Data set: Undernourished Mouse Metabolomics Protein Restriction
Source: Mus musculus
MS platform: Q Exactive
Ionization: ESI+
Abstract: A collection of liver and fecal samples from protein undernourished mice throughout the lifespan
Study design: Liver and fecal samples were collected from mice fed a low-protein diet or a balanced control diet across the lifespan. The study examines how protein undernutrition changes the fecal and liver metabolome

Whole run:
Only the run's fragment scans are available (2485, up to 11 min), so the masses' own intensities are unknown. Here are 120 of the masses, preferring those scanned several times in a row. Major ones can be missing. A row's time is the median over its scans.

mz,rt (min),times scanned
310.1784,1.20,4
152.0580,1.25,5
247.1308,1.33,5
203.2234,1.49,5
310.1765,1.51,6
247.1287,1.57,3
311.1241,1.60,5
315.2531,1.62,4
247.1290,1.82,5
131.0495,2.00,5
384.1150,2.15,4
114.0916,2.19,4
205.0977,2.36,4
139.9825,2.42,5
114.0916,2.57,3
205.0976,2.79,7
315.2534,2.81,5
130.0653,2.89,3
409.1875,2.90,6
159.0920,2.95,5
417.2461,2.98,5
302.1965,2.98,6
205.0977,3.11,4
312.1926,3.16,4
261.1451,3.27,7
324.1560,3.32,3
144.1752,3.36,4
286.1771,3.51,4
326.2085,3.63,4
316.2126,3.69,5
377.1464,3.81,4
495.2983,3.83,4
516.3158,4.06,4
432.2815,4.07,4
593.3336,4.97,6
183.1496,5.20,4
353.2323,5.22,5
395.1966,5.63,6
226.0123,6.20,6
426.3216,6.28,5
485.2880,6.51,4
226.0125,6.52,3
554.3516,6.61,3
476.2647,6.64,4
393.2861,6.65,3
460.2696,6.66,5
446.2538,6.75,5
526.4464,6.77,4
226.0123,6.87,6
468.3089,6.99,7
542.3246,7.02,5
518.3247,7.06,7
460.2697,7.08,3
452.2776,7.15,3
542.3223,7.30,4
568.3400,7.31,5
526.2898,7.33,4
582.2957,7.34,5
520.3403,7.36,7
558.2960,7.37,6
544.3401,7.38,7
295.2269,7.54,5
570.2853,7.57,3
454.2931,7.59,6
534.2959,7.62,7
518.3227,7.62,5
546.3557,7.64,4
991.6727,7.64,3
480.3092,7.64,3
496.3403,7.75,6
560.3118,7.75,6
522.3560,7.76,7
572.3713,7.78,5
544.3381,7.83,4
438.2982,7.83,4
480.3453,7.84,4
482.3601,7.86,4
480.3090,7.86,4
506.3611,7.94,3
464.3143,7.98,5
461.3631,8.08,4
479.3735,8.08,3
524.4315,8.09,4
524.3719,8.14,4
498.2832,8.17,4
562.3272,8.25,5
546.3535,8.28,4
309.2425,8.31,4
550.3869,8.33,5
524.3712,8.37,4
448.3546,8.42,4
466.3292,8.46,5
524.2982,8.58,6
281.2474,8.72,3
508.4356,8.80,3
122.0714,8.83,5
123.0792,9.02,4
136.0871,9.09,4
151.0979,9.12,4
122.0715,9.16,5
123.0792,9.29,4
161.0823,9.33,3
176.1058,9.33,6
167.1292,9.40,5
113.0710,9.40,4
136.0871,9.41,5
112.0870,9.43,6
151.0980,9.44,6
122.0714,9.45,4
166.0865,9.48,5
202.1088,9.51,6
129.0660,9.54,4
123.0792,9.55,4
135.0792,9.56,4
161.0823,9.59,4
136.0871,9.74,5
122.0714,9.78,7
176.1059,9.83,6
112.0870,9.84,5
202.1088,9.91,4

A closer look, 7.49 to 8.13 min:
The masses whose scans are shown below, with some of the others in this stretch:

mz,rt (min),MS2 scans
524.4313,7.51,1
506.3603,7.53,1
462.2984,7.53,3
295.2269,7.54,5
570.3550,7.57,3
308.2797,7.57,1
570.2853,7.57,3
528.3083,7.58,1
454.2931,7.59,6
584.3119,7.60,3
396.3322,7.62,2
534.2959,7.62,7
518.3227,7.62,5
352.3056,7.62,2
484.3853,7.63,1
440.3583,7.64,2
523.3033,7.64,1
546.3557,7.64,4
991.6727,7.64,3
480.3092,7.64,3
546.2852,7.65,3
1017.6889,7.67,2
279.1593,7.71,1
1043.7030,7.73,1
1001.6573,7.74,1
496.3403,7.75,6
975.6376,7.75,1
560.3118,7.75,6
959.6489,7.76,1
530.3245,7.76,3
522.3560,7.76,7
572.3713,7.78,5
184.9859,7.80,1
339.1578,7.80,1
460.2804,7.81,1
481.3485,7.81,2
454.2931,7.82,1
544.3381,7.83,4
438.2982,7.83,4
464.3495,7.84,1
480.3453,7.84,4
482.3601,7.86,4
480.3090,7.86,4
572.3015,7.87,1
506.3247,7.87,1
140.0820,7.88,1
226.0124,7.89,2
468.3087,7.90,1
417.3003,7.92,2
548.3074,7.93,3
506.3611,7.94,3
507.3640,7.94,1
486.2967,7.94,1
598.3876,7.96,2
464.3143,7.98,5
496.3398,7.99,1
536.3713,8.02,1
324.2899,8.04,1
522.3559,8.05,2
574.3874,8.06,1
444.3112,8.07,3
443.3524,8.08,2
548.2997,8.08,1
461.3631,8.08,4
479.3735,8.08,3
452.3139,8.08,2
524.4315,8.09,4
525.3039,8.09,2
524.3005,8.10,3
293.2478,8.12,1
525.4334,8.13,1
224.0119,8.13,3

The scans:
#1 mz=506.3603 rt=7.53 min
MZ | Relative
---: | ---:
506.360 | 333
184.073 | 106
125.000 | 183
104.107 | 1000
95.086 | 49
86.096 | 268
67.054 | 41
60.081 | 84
Likely the lipid LPC O-18:2 (C26H52NO6P, [M+H]+). Estimated probability 0.76.
Peak formulas, by exact mass:
- 60.081 C3H10N+
- 67.054 C5H7+
- 86.096 C5H12N+
- 95.086 C7H11+
- 104.107 C5H14NO+
- 125.000 C2H6O4P+
- 184.073 C5H15NO4P+
- 506.360 C26H53NO6P+ precursor

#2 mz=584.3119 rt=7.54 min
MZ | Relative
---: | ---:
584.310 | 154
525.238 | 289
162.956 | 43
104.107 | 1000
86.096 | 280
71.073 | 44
Mass differences fit C3H9N to 525.238. By mass alone: 104.107 C5H14NO+, 86.096 C5H12N+. Often a marker: 104.107 (choline), 86.096 (leucine or isoleucine immonium); isomers are possible.

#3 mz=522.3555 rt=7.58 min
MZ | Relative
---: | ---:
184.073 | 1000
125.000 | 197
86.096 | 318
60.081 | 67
Level 3: LPC 18:1 | C26H52NO7P | [M+H]+. Double-bond position and branching are not determined.
Peak formulas, by exact mass:
- 60.081 C3H10N+
- 86.096 C5H12N+
- 125.000 C2H6O4P+
- 184.073 C5H15NO4P+

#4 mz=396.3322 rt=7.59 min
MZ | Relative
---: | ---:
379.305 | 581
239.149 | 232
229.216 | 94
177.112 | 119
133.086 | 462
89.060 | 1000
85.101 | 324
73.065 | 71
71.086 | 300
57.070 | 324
[M+NH4]+ of C20H42O6; a weak lead is 2-[2-[2-[2-(2-decoxyethoxy)ethoxy]ethoxy]ethoxy]ethanol, CCCCCCCCCCOCCOCCOCCOCCOCCO or something close to it. Estimated probability 0.52. Likely class: Organooxygen compounds.
Peak formulas, by exact mass:
- 57.070 C4H9+
- 71.086 C5H11+
- 73.065 C4H9O+
- 85.101 C6H13+
- 89.060 C4H9O2+
- 133.086 C6H13O3+
- 177.112 C8H17O4+
- 239.149 C10H23O6+
- 379.305 C20H43O6+ (NH3 lost)

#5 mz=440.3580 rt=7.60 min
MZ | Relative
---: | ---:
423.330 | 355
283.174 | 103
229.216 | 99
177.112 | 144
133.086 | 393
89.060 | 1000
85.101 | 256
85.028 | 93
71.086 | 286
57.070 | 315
[M+NH4]+ of C22H46O7; a weak lead is CCCCCCCCCCOCCOCCOCCOCCOCCOCCO or something close to it. Estimated probability 0.64.
Peak formulas, by exact mass:
- 57.070 C4H9+
- 71.086 C5H11+
- 85.028 C4H5O2+
- 85.101 C6H13+
- 89.060 C4H9O2+
- 133.086 C6H13O3+
- 177.112 C8H17O4+
- 229.216 C14H29O2+
- 283.174 C12H27O7+
- 423.330 C22H47O7+ (NH3 lost)

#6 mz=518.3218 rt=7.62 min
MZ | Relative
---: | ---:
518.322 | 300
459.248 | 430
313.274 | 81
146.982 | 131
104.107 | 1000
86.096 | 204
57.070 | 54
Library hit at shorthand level: LPC 16:0 | C24H50NO7P | [M+Na]+. Branching and the place of the chain on the backbone are not determined.
Peak formulas, by exact mass:
- 57.070 C4H9+
- 86.096 C5H12N+
- 104.107 C5H14NO+
- 146.982 C2H5NaO4P+
- 313.274 C19H37O3+
- 459.248 C21H41NaO7P+ (C3H9N lost)
- 518.322 C24H50NNaO7P+ precursor

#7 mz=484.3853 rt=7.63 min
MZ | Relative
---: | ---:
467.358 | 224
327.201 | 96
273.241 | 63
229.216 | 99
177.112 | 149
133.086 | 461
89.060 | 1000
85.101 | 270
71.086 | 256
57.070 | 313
[M+NH4]+ of C24H50O8; a weak lead is CCCCCCCCCCOCCOCCOCCOCCOCCOCCOCCO or something close to it. Estimated probability 0.68. Likely class: Organooxygen compounds.
Peak formulas, by exact mass:
- 57.070 C4H9+
- 71.086 C5H11+
- 85.101 C6H13+
- 89.060 C4H9O2+
- 133.086 C6H13O3+
- 177.112 C8H17O4+
- 229.216 C14H29O2+
- 327.201 C14H31O8+
- 467.358 C24H51O8+ (NH3 lost)

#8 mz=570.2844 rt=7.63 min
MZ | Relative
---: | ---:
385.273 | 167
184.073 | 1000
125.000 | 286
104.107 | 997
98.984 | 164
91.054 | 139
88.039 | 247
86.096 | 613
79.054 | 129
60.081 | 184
A weak lead: LPS 22:6, C28H44NO9P, [M+H]+. This scan alone may not settle the call. Estimated probability 0.58.
Peak formulas, by exact mass:
- 60.081 C3H10N+
- 79.054 C6H7+
- 86.096 C5H12N+
- 88.039 C3H6NO2+
- 91.054 C7H7+
- 98.984 H4O4P+
- 104.107 C5H14NO+
- 125.000 C2H6O4P+
- 184.073 C5H15NO4P+

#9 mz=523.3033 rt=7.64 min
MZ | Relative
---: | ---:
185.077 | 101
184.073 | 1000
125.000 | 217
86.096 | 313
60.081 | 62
By mass alone: 86.096 C5H12N+, 60.081 C3H10N+.

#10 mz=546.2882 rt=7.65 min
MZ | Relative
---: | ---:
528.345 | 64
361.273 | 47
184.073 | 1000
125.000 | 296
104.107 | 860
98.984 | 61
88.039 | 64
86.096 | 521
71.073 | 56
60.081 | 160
Candidate ion formulas, none certain: C24H45NNaO11+ 0.20. By mass alone: 104.107 C5H14NO+, 88.039 C3H6NO2+, 86.096 C5H12N+, 60.081 C3H10N+. Often a marker: 104.107 (choline); isomers are possible.

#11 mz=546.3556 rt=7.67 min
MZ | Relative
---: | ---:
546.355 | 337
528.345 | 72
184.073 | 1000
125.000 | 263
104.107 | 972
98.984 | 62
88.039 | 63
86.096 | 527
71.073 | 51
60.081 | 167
Level 3: LPC 20:3 | C28H52NO7P | [M+H]+. Double-bond position and branching are not determined.
Peak formulas, by exact mass:
- 60.081 C3H10N+
- 86.096 C5H12N+
- 88.039 C3H6NO2+
- 98.984 H4O4P+
- 104.107 C5H14NO+
- 125.000 C2H6O4P+
- 184.073 C5H15NO4P+
- 528.345 C28H51NO6P+ (H2O lost)
- 546.355 C28H53NO7P+ precursor

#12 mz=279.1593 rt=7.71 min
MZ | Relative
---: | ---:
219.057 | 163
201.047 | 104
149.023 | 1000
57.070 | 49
[M+H]+ of C16H22O4; probably Dibutyl phthalate, CCCCOC(=O)c1ccccc1C(=O)OCCCC or a near isomer. Estimated probability 0.82. Likely class: Benzene and substituted derivatives.
Peak formulas, by exact mass:
- 57.070 C4H9+
- 149.023 C8H5O3+

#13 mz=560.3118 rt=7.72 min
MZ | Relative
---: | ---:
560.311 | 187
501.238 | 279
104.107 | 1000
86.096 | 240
Appears at about the same time as scan 3, and the two masses fit one molecule, C26H52NO7P, as [M+H]+ there and [M+K]+ here. Likely the lipid LPC 18:1 (C26H52NO7P, [M+K]+). Estimated probability 0.89.
Peak formulas, by exact mass:
- 86.096 C5H12N+
- 104.107 C5H14NO+
- 501.238 C23H43KO7P+ (C3H9N lost)
- 560.311 C26H52KNO7P+ precursor

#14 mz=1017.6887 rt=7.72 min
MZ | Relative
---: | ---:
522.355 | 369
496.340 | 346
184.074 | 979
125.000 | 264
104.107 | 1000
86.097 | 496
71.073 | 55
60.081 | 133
By mass alone: 104.107 C5H14NO+, 86.097 C5H12N+, 60.081 C3H10N+. Often a marker: 104.107 (choline); isomers are possible.

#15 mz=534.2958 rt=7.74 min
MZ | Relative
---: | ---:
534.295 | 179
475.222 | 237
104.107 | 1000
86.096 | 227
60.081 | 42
Comes out with scan 6, and together they fit one molecule, C24H50NO7P, as [M+Na]+ there and [M+K]+ here. Likely the lipid LPC 16:0 (C24H50NO7P, [M+K]+). Estimated probability 0.83.
Peak formulas, by exact mass:
- 60.081 C3H10N+
- 86.096 C5H12N+
- 104.107 C5H14NO+
- 475.222 C21H41KO7P+ (C3H9N lost)
- 534.295 C24H50KNO7P+ precursor

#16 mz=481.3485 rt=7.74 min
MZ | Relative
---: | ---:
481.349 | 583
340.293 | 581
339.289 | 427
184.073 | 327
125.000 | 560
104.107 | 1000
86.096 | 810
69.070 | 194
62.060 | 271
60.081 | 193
Likely the lipid LPC O-16:1 (C24H50NO6P, [M+H]+). The selected precursor is its M+1 isotope peak. Estimated probability 0.72.

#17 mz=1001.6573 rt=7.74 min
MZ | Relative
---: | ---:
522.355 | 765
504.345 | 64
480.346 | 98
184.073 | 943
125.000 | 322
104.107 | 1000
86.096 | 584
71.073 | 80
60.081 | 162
By mass alone: 104.107 C5H14NO+, 86.096 C5H12N+, 60.081 C3H10N+. Often a marker: 104.107 (choline); isomers are possible.

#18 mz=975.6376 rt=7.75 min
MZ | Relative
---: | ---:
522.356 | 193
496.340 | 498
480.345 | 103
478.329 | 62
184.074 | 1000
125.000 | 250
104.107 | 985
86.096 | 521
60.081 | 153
By mass alone: 104.107 C5H14NO+, 86.096 C5H12N+, 60.081 C3H10N+. Often a marker: 104.107 (choline); isomers are possible.

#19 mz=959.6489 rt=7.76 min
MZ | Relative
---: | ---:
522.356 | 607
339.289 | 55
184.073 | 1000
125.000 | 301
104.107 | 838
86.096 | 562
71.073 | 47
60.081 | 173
By mass alone: 104.107 C5H14NO+, 86.096 C5H12N+, 60.081 C3H10N+. Often a marker: 104.107 (choline); isomers are possible.

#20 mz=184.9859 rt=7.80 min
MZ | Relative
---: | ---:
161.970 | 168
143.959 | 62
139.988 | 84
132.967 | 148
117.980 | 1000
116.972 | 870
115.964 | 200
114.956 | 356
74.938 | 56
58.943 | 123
Likely inorganic or metal-containing ion. Estimated probability 0.80.

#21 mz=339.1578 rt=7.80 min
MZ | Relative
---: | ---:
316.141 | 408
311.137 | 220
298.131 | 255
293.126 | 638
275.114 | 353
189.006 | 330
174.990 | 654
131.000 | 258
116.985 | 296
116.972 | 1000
No annotation.

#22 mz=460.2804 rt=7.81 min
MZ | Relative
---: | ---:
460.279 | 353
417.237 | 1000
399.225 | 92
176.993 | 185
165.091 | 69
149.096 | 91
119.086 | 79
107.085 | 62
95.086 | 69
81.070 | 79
Likely formula C21H44NO6P ([M+Na]+, ion C21H44NNaO6P+). Estimated probability 0.99.
Peak formulas, by exact mass:
- 81.070 C6H9+
- 95.086 C7H11+
- 107.085 C8H11+
- 119.086 C9H11+
- 149.096 C10H13O+
- 165.091 C10H13O2+
- 176.993 C3H7NaO5P+
- 399.225 C19H37NaO5P+ (C2H7NO lost)
- 417.237 C19H39NaO6P+ (C2H5N lost)
- 460.279 C21H44NNaO6P+ precursor

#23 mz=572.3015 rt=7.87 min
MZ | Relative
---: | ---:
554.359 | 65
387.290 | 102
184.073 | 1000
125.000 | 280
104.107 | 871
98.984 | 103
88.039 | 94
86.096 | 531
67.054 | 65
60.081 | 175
Candidate ion formulas, none certain: C28H47NO9P+ 0.09. By mass alone: 104.107 C5H14NO+, 88.039 C3H6NO2+, 86.096 C5H12N+, 67.054 C5H7+, 60.081 C3H10N+. Often a marker: 104.107 (choline); isomers are possible.

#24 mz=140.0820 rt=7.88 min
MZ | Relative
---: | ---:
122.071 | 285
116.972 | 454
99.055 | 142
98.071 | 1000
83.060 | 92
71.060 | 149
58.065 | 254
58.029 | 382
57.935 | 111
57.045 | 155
Likely formula C6H9N3O ([M+H]+, ion C6H10N3O+). Estimated probability 0.84.
Peak formulas, by exact mass:
- 57.045 C2H5N2+ (C4H5NO lost)
- 58.029 C2H4NO+ (C4H6N2 lost)
- 58.065 C3H8N+ (C3H2N2O lost)
- 71.060 C3H7N2+ (C3H3NO lost)
- 83.060 C4H7N2+ (C2H3NO lost)
- 98.071 C4H8N3+ (C2H2O lost)
- 99.055 C4H7N2O+ (C2H3N lost)
- 122.071 C6H8N3+ (H2O lost)

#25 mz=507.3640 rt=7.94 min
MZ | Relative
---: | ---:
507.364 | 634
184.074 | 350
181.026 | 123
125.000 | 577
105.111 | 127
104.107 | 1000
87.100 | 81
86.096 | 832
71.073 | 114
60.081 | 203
Likely the lipid LPC O-18:2 (C26H52NO6P, [M+H]+). The selected precursor is its M+1 isotope peak. Estimated probability 0.84.

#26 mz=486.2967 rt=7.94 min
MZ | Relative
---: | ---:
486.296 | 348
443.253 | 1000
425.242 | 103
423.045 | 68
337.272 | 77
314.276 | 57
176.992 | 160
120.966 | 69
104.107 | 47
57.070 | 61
Likely the lipid LPE O-18:2 (C23H46NO6P, [M+Na]+). Estimated probability 0.83.
Peak formulas, by exact mass:
- 57.070 C4H9+
- 104.107 C5H14NO+
- 176.992 C3H7NaO5P+
- 337.272 C19H38NaO3+
- 425.242 C21H39NaO5P+ (C2H7NO lost)
- 443.253 C21H41NaO6P+ (C2H5N lost)
- 486.296 C23H46NNaO6P+ precursor

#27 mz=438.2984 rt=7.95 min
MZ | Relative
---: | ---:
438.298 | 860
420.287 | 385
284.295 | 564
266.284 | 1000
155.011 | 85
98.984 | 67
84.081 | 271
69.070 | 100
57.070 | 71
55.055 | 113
Elutes with scan 22, and together they fit one molecule, C21H44NO6P, as [M+Na]+ there and [M+H]+ here. [M+H]+ of LPE O-16:1, C21H44NO6P; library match, given at the level the spectrum supports.
Peak formulas, by exact mass:
- 84.081 C5H10N+
- 98.984 H4O4P+
- 155.011 C3H8O5P+
- 266.284 C18H36N+
- 284.295 C18H38NO+
- 420.287 C21H43NO5P+ (H2O lost)
- 438.298 C21H45NO6P+ precursor

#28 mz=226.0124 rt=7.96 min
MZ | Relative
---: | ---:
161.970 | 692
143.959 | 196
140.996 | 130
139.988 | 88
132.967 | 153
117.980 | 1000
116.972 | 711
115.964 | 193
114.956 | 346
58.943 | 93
Likely inorganic or metal-containing ion. Estimated probability 0.80.

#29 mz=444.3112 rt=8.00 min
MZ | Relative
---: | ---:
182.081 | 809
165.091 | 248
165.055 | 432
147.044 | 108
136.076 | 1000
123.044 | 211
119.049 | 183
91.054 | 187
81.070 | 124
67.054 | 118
A weak lead: FA 18:2 amide of tyrosine, C27H41NO4, [M+H]+. Estimated probability 0.58.
Peak formulas, by exact mass:
- 67.054 C5H7+
- 81.070 C6H9+
- 91.054 C7H7+
- 119.049 C8H7O+
- 123.044 C7H7O2+
- 136.076 C8H10NO+
- 147.044 C9H7O2+
- 165.055 C9H9O3+
- 165.091 C10H13O2+
- 182.081 C9H12NO3+

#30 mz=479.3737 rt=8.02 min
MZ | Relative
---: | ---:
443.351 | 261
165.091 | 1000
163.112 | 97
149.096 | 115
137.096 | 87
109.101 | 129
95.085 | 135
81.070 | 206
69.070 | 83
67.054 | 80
[M+H]+ of C29H50O5; a weak lead is Cc1c(C)c2c(c(C)c1O)CCC(C)(CCCC(C)CCCC(C)(O)CCC(O)C(C)(C)O)O2 or something close to it. Estimated probability 0.51.
Chance of each structure for C29H50O5 [M+H]+:
- 0.12 Cc1c(C)c2c(c(C)c1O)CCC(C)(CCCC(C)CCCC(C)(O)CCC(O)C(C)(C)O)O2
- 0.06 CCC(O)C(O)CCC(C)(O)CCCC(C)CCCC1(C)CCc2c(C)c(O)c(C)c(C)c2O1
- 0.04 Cc1c(C)c2c(c(C)c1O)CCC(C)(CCCC(CO)CCCC(CO)CCCC(C)CO)O2
- 0.78 something else
Peak formulas, by exact mass:
- 67.054 C5H7+
- 69.070 C5H9+
- 81.070 C6H9+
- 95.085 C7H11+
- 109.101 C8H13+
- 137.096 C9H13O+
- 149.096 C10H13O+
- 163.112 C11H15O+
- 165.091 C10H13O2+
- 443.351 C29H47O3+ (2 H2O lost)

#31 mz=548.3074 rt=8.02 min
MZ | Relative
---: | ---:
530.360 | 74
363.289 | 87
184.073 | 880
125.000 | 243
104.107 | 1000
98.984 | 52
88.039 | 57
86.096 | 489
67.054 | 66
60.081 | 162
By mass alone: 104.107 C5H14NO+, 88.039 C3H6NO2+, 86.096 C5H12N+, 67.054 C5H7+, 60.081 C3H10N+. Often a marker: 104.107 (choline); isomers are possible.

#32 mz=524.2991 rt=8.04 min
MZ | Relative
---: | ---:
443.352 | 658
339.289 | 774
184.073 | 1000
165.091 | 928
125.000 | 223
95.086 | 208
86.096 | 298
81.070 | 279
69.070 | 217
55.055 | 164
Likely formula C24H46NO9P ([M+H]+, ion C24H47NO9P+). Estimated probability 0.90. Likely class: Glycerophospholipids.
Peak formulas, by exact mass:
- 55.055 C4H7+
- 69.070 C5H9+
- 81.070 C6H9+
- 86.096 C5H12N+
- 95.086 C7H11+
- 125.000 C2H6O4P+
- 165.091 C10H13O2+
- 184.073 C5H15NO4P+
- 339.289 C21H39O3+

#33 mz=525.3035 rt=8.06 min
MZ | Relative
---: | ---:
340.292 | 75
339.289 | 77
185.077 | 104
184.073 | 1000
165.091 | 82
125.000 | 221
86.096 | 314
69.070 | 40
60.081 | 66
A weak lead: LPS 18:1, C24H46NO9P, [M+H]+. The selected precursor is its M+1 isotope peak. Estimated probability 0.61.

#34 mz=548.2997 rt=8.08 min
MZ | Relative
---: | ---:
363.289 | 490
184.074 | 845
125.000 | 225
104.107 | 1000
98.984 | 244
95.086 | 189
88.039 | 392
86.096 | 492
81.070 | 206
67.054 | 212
A weak lead: LPS 20:3, C26H46NO9P, [M+H]+. Estimated probability 0.52.
Peak formulas, by exact mass:
- 67.054 C5H7+
- 81.070 C6H9+
- 86.096 C5H12N+
- 88.039 C3H6NO2+
- 95.086 C7H11+
- 98.984 H4O4P+
- 104.107 C5H14NO+
- 125.000 C2H6O4P+
- 184.074 C5H15NO4P+
- 363.289 C23H39O3+

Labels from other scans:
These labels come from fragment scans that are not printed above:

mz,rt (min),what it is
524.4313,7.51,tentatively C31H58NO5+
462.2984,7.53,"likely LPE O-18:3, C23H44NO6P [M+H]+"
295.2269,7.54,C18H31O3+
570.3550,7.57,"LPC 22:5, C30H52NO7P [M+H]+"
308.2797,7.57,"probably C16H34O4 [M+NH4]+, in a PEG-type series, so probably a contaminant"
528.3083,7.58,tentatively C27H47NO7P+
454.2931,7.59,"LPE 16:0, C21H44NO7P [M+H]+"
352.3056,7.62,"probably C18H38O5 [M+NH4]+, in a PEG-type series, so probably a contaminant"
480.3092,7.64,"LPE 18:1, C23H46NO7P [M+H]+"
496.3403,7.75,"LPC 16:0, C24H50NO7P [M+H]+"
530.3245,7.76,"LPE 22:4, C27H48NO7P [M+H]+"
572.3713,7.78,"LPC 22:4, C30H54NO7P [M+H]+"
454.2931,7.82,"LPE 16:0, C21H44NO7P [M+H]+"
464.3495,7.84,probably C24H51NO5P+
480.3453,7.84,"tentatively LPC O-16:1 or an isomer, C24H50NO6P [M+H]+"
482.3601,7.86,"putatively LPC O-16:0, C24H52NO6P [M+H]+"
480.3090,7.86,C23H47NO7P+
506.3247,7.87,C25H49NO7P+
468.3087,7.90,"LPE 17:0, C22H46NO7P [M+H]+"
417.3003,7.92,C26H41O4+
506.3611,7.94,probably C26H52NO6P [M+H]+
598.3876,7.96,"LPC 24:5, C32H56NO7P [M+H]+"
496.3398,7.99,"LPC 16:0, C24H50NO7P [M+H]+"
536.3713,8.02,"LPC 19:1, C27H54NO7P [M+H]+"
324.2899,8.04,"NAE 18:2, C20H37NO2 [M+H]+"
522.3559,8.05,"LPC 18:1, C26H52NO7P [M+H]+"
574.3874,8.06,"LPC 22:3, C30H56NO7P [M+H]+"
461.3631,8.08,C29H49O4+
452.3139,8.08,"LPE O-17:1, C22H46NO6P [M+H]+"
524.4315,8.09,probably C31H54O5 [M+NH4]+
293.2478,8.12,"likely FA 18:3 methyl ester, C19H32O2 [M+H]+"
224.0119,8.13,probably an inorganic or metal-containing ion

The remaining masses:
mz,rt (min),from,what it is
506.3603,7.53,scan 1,"likely LPC O-18:2, C26H52NO6P [M+H]+"
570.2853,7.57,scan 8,"tentatively LPS 22:6, C28H44NO9P [M+H]+"
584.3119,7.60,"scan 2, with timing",probably [M+K]+ of the molecule that gives 546.3557 (LPC 20:3)
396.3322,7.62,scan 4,"tentatively 2-[2-[2-[2-(2-decoxyethoxy)ethoxy]ethoxy]ethoxy]ethanol or an isomer, C20H42O6 [M+NH4]+, usually a lab contaminant"
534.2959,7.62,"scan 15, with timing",probably [M+K]+ of the molecule that gives 518.3227 (putatively LPC 16:0)
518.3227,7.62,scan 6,"putatively LPC 16:0, C24H50NO7P [M+Na]+"
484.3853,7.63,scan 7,"tentatively CCCCCCCCCCOCCOCCOCCOCCOCCOCCOCCO or an isomer, C24H50O8 [M+NH4]+, usually a lab contaminant"
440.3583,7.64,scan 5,"tentatively CCCCCCCCCCOCCOCCOCCOCCOCCOCCO or an isomer, C22H46O7 [M+NH4]+, usually a lab contaminant"
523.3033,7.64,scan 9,unlabelled
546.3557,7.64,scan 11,"LPC 20:3, C28H52NO7P [M+H]+"
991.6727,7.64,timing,probably [2M+H]+ of the molecule that gives 518.3227 (putatively LPC 16:0)
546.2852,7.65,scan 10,unlabelled
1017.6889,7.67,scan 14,unlabelled
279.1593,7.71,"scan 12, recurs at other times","likely Dibutyl phthalate or an isomer, C16H22O4 [M+H]+, usually a lab contaminant (perhaps background, or a peak's tail)"
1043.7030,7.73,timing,probably [2M+H]+ of the molecule that gives 522.3560 (LPC 18:1)
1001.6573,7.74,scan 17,unlabelled
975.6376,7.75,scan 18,unlabelled
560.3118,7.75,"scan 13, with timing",probably [M+K]+ of the molecule that gives 522.3560 (LPC 18:1)
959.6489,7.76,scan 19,unlabelled
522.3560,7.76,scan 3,"LPC 18:1, C26H52NO7P [M+H]+"
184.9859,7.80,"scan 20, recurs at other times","probably an inorganic or metal-containing ion (perhaps background, or a peak's tail)"
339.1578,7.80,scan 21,unlabelled
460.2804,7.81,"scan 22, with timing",probably [M+Na]+ of the molecule that gives 438.2982 (putatively LPE O-16:1)
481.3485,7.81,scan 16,perhaps an isotope peak of C24H51NO6P+
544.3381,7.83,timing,probably [M+Na]+ of the molecule that gives 522.3560 (LPC 18:1)
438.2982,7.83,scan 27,"putatively LPE O-16:1, C21H44NO6P [M+H]+"
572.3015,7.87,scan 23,unlabelled
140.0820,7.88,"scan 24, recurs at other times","probably C6H9N3O [M+H]+ (perhaps background, or a peak's tail)"
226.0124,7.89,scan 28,probably an inorganic or metal-containing ion
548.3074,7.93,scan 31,unlabelled
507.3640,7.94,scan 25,perhaps an isotope peak of C26H53NO6P+
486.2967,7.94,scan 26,"likely LPE O-18:2, C23H46NO6P [M+Na]+"
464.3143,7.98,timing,probably [M+H]+ of the molecule that gives 486.2967 (likely LPE O-18:2)
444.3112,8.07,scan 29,"tentatively FA 18:2 amide of tyrosine, C27H41NO4 [M+H]+"
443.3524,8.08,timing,probably [M+H-2H2O]+ of the molecule that gives 479.3735 (C29H50O5)
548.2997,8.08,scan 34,"tentatively LPS 20:3, C26H46NO9P [M+H]+"
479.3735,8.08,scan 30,"tentatively Cc1c(C)c2c(c(C)c1O)CCC(C)(CCCC(C)CCCC(C)(O)CCC(O)C(C)(C)O)O2 or an isomer, C29H50O5 [M+H]+"
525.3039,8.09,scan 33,perhaps an isotope peak of C24H47NO9P+
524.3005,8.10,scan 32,probably C24H46NO9P [M+H]+
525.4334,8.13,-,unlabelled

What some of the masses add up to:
- At 7.62 min, 3 masses probably come from one molecule, putatively LPC 16:0 (C24H50NO7P): 518.3227 [M+Na]+, 534.2959 [M+K]+ and 991.6727 [2M+H]+.
- At 7.64 min, 2 masses probably come from one molecule, LPC 20:3 (C28H52NO7P): 546.3557 [M+H]+ and 584.3119 [M+K]+.
- At 7.76 min, 4 masses probably come from one molecule, LPC 18:1 (C26H52NO7P): 522.3560 [M+H]+, 544.3381 [M+Na]+, 560.3118 [M+K]+ and 1043.7030 [2M+H]+.
- At 7.83 min, 2 masses probably come from one molecule, putatively LPE O-16:1 (C21H44NO6P): 438.2982 [M+H]+ and 460.2804 [M+Na]+.
- At 7.94 min, 2 masses probably come from one molecule, likely LPE O-18:2 (C23H46NO6P): 486.2967 [M+Na]+ and 464.3143 [M+H]+.
- At 8.08 min, 2 masses probably come from one molecule, tentatively Cc1c(C)c2c(c(C)c1O)CCC(C)(CCCC(C)CCCC(C)(O)CCC(O)C(C)(C)O)O2 or an isomer (C29H50O5): 479.3735 [M+H]+ and 443.3524 [M+H-2H2O]+.